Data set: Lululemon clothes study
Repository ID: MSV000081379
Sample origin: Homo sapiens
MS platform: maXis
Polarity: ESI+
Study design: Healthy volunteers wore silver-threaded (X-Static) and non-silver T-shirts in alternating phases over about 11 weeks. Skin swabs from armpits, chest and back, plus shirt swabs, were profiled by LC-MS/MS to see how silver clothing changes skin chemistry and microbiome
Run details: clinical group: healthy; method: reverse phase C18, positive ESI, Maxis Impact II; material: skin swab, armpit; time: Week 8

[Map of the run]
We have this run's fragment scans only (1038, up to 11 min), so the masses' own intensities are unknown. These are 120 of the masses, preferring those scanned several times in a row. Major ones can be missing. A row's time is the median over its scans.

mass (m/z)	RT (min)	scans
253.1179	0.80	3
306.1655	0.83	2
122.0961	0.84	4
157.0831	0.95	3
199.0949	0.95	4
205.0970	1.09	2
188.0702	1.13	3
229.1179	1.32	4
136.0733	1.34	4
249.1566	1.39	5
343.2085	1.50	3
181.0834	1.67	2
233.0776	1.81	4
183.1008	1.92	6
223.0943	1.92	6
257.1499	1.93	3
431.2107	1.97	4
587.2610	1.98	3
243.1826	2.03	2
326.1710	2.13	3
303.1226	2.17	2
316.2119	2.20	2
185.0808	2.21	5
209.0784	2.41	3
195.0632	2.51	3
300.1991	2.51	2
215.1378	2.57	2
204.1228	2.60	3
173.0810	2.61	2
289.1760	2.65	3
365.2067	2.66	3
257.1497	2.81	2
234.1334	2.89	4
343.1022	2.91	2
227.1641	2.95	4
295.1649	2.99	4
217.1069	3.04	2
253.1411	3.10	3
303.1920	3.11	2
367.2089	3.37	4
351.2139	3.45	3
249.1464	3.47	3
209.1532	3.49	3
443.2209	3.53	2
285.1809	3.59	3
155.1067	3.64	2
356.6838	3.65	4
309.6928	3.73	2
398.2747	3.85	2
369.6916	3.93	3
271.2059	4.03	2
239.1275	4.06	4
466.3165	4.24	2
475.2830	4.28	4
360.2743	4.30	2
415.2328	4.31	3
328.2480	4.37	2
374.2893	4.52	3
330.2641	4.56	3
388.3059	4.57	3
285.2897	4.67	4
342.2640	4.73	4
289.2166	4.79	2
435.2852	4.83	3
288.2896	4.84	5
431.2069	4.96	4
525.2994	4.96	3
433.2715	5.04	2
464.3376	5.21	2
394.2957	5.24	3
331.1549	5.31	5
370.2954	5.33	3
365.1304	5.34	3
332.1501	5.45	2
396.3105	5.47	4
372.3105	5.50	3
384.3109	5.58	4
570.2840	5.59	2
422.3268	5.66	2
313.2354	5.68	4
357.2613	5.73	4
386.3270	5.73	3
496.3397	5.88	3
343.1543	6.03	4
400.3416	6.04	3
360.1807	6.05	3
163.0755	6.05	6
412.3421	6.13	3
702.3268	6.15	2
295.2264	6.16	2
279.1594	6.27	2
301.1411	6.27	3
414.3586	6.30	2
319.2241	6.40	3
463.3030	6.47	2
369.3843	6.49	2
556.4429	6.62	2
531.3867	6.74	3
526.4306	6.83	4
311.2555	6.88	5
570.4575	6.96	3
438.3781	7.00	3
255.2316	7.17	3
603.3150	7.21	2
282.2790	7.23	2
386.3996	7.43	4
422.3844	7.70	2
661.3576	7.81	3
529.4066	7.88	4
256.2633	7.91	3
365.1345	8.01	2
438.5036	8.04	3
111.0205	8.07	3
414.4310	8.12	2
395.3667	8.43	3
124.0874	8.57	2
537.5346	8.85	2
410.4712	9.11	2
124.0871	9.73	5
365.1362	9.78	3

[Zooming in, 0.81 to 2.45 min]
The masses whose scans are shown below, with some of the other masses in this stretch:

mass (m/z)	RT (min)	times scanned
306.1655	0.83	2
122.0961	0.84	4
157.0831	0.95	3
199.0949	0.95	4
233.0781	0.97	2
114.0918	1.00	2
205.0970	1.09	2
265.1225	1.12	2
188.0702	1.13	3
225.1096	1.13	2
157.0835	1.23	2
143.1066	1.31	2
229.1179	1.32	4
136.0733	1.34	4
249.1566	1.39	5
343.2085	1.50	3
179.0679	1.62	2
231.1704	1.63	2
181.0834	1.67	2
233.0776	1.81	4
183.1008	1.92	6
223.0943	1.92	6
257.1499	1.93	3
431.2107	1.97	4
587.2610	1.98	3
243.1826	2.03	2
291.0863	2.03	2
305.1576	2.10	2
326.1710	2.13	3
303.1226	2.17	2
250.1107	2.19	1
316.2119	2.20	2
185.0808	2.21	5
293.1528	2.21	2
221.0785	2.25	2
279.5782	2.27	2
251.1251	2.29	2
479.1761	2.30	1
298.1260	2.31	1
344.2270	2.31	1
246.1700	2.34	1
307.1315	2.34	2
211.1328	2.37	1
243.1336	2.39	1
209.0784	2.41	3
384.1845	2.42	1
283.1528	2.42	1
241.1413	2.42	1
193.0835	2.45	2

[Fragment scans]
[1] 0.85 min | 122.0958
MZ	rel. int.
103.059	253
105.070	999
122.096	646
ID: Composition C8H12N+; not identified further. Estimated probability 0.92.
Peaks:
  105.070 = C8H9+ (loss of NH3)
  122.096 = C8H12N+ precursor

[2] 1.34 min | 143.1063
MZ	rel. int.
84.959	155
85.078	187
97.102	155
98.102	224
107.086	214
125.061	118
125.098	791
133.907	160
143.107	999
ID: Ion C8H15O2+, likely [M+H]+ of C8H14O2; structure open. Estimated probability 0.91.
Peaks:
  97.102 = C7H13+ (loss of CH2O2)
  107.086 = C8H11+ (loss of 2 H2O)
  125.098 = C8H13O+ (loss of H2O)
  143.107 = C8H15O2+ precursor
Possible structures for C8H14O2 [M+H]+ (probability):
  CCCC1CCCC(=O)O1, p=0.15
  gamma-Octanolactone, CCCCC1CCC(=O)O1, p=0.09
  other, p=0.76

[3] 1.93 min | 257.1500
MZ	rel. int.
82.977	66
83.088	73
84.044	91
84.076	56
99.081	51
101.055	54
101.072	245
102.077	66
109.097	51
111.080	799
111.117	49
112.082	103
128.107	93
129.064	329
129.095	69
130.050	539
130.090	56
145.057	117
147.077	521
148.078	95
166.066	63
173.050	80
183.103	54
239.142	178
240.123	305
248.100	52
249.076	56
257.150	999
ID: Ion C12H21N2O4+, likely [M+H]+ of C12H20N2O4; structure open. Estimated probability 0.92.
Peaks:
  84.044 = C4H6NO+
  99.081 = C6H11O+
  101.072 = C4H9N2O+
  111.080 = C7H11O+
  111.117 = C8H15+
  128.107 = C7H14NO+
  129.064 = C5H9N2O2+
  130.050 = C5H8NO3+
  147.077 = C5H11N2O3+
  183.103 = C10H15O3+ (loss of C2H6N2O)
  240.123 = C12H18NO4+ (loss of NH3)
  257.150 = C12H21N2O4+ precursor

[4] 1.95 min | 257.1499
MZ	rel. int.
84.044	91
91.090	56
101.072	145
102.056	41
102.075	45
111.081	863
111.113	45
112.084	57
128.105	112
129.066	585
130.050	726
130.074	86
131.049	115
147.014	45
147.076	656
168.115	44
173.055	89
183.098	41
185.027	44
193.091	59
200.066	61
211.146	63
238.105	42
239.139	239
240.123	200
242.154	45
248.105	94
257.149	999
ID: Ion C12H21N2O4+, likely [M+H]+ of C12H20N2O4; structure open. Estimated probability 0.92. Likely class: Carboxylic acids and derivatives.
Peaks:
  84.044 = C4H6NO+
  101.072 = C4H9N2O+
  102.056 = C4H8NO2+
  111.081 = C7H11O+
  128.105 = C7H14NO+
  129.066 = C5H9N2O2+
  130.050 = C5H8NO3+
  131.049 = C9H7O+
  147.076 = C5H11N2O3+
  173.055 = C6H9N2O4+ (loss of C6H12)
  211.146 = C11H19N2O2+ (loss of CH2O2)
  239.139 = C12H19N2O3+ (loss of H2O)
  240.123 = C12H18NO4+ (loss of NH3)
  257.149 = C12H21N2O4+ precursor

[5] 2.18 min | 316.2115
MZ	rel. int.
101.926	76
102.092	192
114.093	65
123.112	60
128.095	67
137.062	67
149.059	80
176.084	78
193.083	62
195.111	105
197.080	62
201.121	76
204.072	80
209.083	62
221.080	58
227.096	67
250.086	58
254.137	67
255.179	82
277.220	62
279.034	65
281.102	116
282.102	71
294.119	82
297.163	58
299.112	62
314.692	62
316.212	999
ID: Ion formula probably C16H30NO5+. This scan alone may not settle the call.

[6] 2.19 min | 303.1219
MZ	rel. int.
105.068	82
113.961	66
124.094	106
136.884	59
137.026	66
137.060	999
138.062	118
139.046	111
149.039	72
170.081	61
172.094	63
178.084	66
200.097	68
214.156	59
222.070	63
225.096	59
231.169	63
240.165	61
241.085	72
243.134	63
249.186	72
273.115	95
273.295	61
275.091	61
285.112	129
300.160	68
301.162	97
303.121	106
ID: Ion formula probably C17H19O5+. Estimated probability 0.57.
Peaks:
  137.060 = C8H9O2+
  241.085 = C15H13O3+ (loss of C2H6O2)
  273.115 = C16H17O4+ (loss of CH2O)
  275.091 = C15H15O5+ (loss of C2H4)
  285.112 = C17H17O4+ (loss of H2O)
  303.121 = C17H19O5+ precursor

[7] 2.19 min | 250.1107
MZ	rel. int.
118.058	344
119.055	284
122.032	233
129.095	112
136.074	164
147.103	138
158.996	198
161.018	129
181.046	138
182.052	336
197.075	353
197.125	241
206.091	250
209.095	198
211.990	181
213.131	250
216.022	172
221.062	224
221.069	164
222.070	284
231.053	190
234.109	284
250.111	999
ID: Ion formula probably C10H20NO4S+. This scan alone may not settle the call. Much of the strong signal is not assigned to this ion.

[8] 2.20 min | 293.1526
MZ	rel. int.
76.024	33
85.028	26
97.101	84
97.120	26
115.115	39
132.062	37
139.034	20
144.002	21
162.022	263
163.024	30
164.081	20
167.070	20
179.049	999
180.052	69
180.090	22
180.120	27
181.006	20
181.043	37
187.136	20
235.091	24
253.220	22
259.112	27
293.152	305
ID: Likely S-(1-hydroxy-3-methylhexan-3-yl)-cysteinylglycine, CCCC(C)(CCO)SCC(N)C(=O)NCC(=O)O or a close isomer (C12H24N2O4S, [M+H]+). Estimated probability 0.71.
Peaks:
  97.101 = C7H13+
  162.022 = C5H8NO3S+
  179.049 = C5H11N2O3S+
  293.152 = C12H25N2O4S+ precursor

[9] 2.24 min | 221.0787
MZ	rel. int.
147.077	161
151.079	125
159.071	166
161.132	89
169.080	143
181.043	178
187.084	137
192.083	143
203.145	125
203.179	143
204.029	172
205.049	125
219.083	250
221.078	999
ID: Ion formula probably C10H14NaO4+. Another ion of the same compound would help confirm this.

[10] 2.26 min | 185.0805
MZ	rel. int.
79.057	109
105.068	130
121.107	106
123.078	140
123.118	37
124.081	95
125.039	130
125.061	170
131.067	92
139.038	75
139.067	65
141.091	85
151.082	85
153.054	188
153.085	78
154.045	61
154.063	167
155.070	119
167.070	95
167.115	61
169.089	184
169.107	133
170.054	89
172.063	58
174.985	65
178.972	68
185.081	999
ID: Ion C9H13O4+, likely [M+H]+ of C9H12O4; structure open.

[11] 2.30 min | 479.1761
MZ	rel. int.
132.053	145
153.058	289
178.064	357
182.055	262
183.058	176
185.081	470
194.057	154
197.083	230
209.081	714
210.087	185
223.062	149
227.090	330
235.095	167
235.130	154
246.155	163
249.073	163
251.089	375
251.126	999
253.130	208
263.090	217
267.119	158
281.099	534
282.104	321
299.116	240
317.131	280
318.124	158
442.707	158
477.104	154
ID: [M+H]+ of C20H30O13; a weak lead is Kelampayoside A, COc1cc(OC2OC(COC3OCC(O)(CO)C3O)C(O)C(O)C2O)cc(OC)c1OC or something close to it. Estimated probability 0.57.
Peaks:
  185.081 = C9H13O4+
  197.083 = C10H13O4+
  209.081 = C11H13O4+
  223.062 = C11H11O5+
  227.090 = C11H15O5+
  235.095 = C13H15O4+
  235.130 = C14H19O3+
  251.089 = C13H15O5+
  251.126 = C14H19O4+
  263.090 = C14H15O5+
  299.116 = C14H19O7+
Possible structures for C20H30O13 [M+H]+ (probability):
  Kelampayoside A, COc1cc(OC2OC(COC3OCC(O)(CO)C3O)C(O)C(O)C2O)cc(OC)c1OC, p=0.13
  COc1cc(OC2OC(COC3OCC(O)C(O)C3O)C(O)C(O)C2O)cc(OC)c1OC, p=0.04
  other, p=0.83

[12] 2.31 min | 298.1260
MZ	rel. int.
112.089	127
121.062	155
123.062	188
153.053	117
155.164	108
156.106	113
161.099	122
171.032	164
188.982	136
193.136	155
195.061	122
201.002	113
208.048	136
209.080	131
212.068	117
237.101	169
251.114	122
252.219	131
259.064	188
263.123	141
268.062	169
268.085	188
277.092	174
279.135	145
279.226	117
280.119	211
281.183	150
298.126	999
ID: Composition C12H21NNaO6+; not identified further. Another ion of the same compound would help confirm this.

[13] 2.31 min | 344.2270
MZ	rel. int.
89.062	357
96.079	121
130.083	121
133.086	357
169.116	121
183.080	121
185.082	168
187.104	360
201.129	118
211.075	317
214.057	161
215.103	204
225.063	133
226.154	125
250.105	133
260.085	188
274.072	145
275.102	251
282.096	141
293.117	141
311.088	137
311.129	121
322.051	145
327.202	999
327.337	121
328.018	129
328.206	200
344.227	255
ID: Composition C14H34NO8+; not identified further. This scan alone may not settle the call. Much of the strong signal is not assigned to this ion.

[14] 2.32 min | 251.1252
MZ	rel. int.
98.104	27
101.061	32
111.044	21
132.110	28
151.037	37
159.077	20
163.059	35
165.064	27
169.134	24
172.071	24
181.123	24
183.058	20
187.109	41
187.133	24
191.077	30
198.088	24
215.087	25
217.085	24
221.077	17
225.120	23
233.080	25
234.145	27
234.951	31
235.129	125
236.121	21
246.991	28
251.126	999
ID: Ion formula probably C12H20NaO4+. This scan alone may not settle the call.

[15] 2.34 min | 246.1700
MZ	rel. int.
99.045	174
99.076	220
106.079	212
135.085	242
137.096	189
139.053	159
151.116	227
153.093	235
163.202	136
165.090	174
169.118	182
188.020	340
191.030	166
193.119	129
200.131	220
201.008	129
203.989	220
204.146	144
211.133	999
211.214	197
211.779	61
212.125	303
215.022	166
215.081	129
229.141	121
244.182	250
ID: Ion formula probably C12H24NO4+. Much of the strong signal is not assigned to this ion.

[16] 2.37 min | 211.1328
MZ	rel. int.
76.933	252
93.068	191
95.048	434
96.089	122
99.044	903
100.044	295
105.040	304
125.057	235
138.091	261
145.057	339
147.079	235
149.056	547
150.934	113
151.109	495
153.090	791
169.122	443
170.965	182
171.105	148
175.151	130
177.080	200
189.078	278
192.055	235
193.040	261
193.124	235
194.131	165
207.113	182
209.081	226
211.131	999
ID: Composition C12H19O3+; not identified further. Much of the strong signal is not assigned to this ion.

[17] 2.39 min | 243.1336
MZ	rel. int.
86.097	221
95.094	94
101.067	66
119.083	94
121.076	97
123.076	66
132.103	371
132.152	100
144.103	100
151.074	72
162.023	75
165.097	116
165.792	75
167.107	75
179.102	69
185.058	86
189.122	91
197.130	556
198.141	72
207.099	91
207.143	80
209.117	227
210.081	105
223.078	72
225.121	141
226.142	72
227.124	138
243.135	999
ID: Ion formula probably C11H19N2O4+. Estimated probability 0.78.
Peaks:
  86.097 = C5H12N+
  119.083 = C4H11N2O2+
  121.076 = C7H9N2+
  123.076 = C3H11N2O3+
  132.103 = C6H14NO2+
  144.103 = C7H14NO2+ (loss of C4H5NO2)
  151.074 = C9H11O2+ (loss of C2H8N2O2)
  167.107 = C10H15O2+ (loss of CH4N2O2)
  179.102 = C6H15N2O4+ (loss of C5H4)
  185.058 = C7H9N2O4+ (loss of C4H10)
  189.122 = C8H17N2O3+ (loss of C3H2O)
  197.130 = C10H17N2O2+ (loss of CH2O2)
  243.135 = C11H19N2O4+ precursor
Possible structures for C11H18N2O4 [M+H]+ (probability):
  Pyroglutamylleucine, CC(C)CC(NC(=O)C1CCC(=O)N1)C(=O)O, p=0.38
  PyroglutamylIsoleucine, CCC(C)C(NC(=O)C1CCC(=O)N1)C(=O)O, p=0.07
  other, p=0.55

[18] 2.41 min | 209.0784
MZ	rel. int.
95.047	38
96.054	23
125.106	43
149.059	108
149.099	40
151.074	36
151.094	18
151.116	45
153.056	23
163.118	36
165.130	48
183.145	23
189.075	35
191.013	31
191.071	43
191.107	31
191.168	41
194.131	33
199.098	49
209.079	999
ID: Ion formula probably C9H14NaO4+. This scan alone may not settle the call.

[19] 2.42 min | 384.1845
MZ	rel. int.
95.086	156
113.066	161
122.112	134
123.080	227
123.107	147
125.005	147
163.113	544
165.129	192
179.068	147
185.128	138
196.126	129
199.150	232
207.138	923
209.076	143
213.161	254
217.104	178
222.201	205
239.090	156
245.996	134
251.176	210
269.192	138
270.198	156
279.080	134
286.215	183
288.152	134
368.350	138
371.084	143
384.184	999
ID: Small ions: 165.129 C11H17O+. No confident formula. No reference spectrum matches.

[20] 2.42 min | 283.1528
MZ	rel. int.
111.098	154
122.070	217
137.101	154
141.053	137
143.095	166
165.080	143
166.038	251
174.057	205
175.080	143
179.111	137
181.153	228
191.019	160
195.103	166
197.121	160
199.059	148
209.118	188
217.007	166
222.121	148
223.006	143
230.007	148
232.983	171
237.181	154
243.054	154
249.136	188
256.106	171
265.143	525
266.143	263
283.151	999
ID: Ion formula probably C15H23O5+. This scan alone may not settle the call. Much of the strong signal is not assigned to this ion.

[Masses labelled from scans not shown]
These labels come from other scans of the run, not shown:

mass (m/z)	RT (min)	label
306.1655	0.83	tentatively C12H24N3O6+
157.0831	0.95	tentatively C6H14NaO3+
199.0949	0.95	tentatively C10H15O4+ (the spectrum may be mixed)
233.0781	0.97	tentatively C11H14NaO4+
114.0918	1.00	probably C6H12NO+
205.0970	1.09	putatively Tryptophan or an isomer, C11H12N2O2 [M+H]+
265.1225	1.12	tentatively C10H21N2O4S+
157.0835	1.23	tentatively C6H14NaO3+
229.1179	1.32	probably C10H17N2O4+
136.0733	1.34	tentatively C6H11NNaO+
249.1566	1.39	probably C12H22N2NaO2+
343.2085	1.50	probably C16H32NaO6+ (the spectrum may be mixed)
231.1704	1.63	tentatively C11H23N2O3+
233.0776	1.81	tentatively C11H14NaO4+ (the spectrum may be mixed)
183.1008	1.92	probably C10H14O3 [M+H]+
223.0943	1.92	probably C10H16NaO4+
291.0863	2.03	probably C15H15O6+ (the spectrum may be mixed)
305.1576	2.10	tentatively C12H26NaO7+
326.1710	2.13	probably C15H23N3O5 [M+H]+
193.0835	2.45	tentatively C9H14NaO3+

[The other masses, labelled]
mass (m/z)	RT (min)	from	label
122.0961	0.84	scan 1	C8H12N+
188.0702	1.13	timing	probably [M+H-NH3]+ of the molecule that gives 205.0970 (putatively Tryptophan or an isomer)
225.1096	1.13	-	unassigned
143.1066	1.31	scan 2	probably C8H14O2 [M+H]+
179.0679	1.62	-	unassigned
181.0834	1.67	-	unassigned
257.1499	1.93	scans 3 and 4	probably C12H20N2O4 [M+H]+
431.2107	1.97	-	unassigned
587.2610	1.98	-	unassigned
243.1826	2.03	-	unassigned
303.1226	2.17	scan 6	tentatively C17H19O5+
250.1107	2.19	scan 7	tentatively C10H20NO4S+ (the spectrum may be mixed)
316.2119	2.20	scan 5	tentatively C16H30NO5+
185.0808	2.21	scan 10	probably C9H12O4 [M+H]+
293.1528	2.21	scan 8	likely S-(1-hydroxy-3-methylhexan-3-yl)-cysteinylglycine or an isomer, C12H24N2O4S [M+H]+
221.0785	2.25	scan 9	tentatively C10H14NaO4+
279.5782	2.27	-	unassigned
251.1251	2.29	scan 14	tentatively C12H20NaO4+
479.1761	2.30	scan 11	tentatively Kelampayoside A or an isomer, C20H30O13 [M+H]+
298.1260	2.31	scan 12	probably C12H21NNaO6+
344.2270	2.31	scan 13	probably C14H34NO8+ (the spectrum may be mixed)
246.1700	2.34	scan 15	tentatively C12H24NO4+ (the spectrum may be mixed)
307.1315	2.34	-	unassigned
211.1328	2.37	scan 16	probably C12H19O3+ (the spectrum may be mixed)
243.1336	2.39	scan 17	tentatively C11H19N2O4+
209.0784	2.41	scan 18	tentatively C9H14NaO4+
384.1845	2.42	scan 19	unassigned
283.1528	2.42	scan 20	tentatively C15H23O5+ (the spectrum may be mixed)
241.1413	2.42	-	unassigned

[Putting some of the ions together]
- At 1.09 min, 2 masses probably come from one molecule, putatively Tryptophan or an isomer (C11H12N2O2): 205.0970 [M+H]+ and 188.0702 [M+H-NH3]+.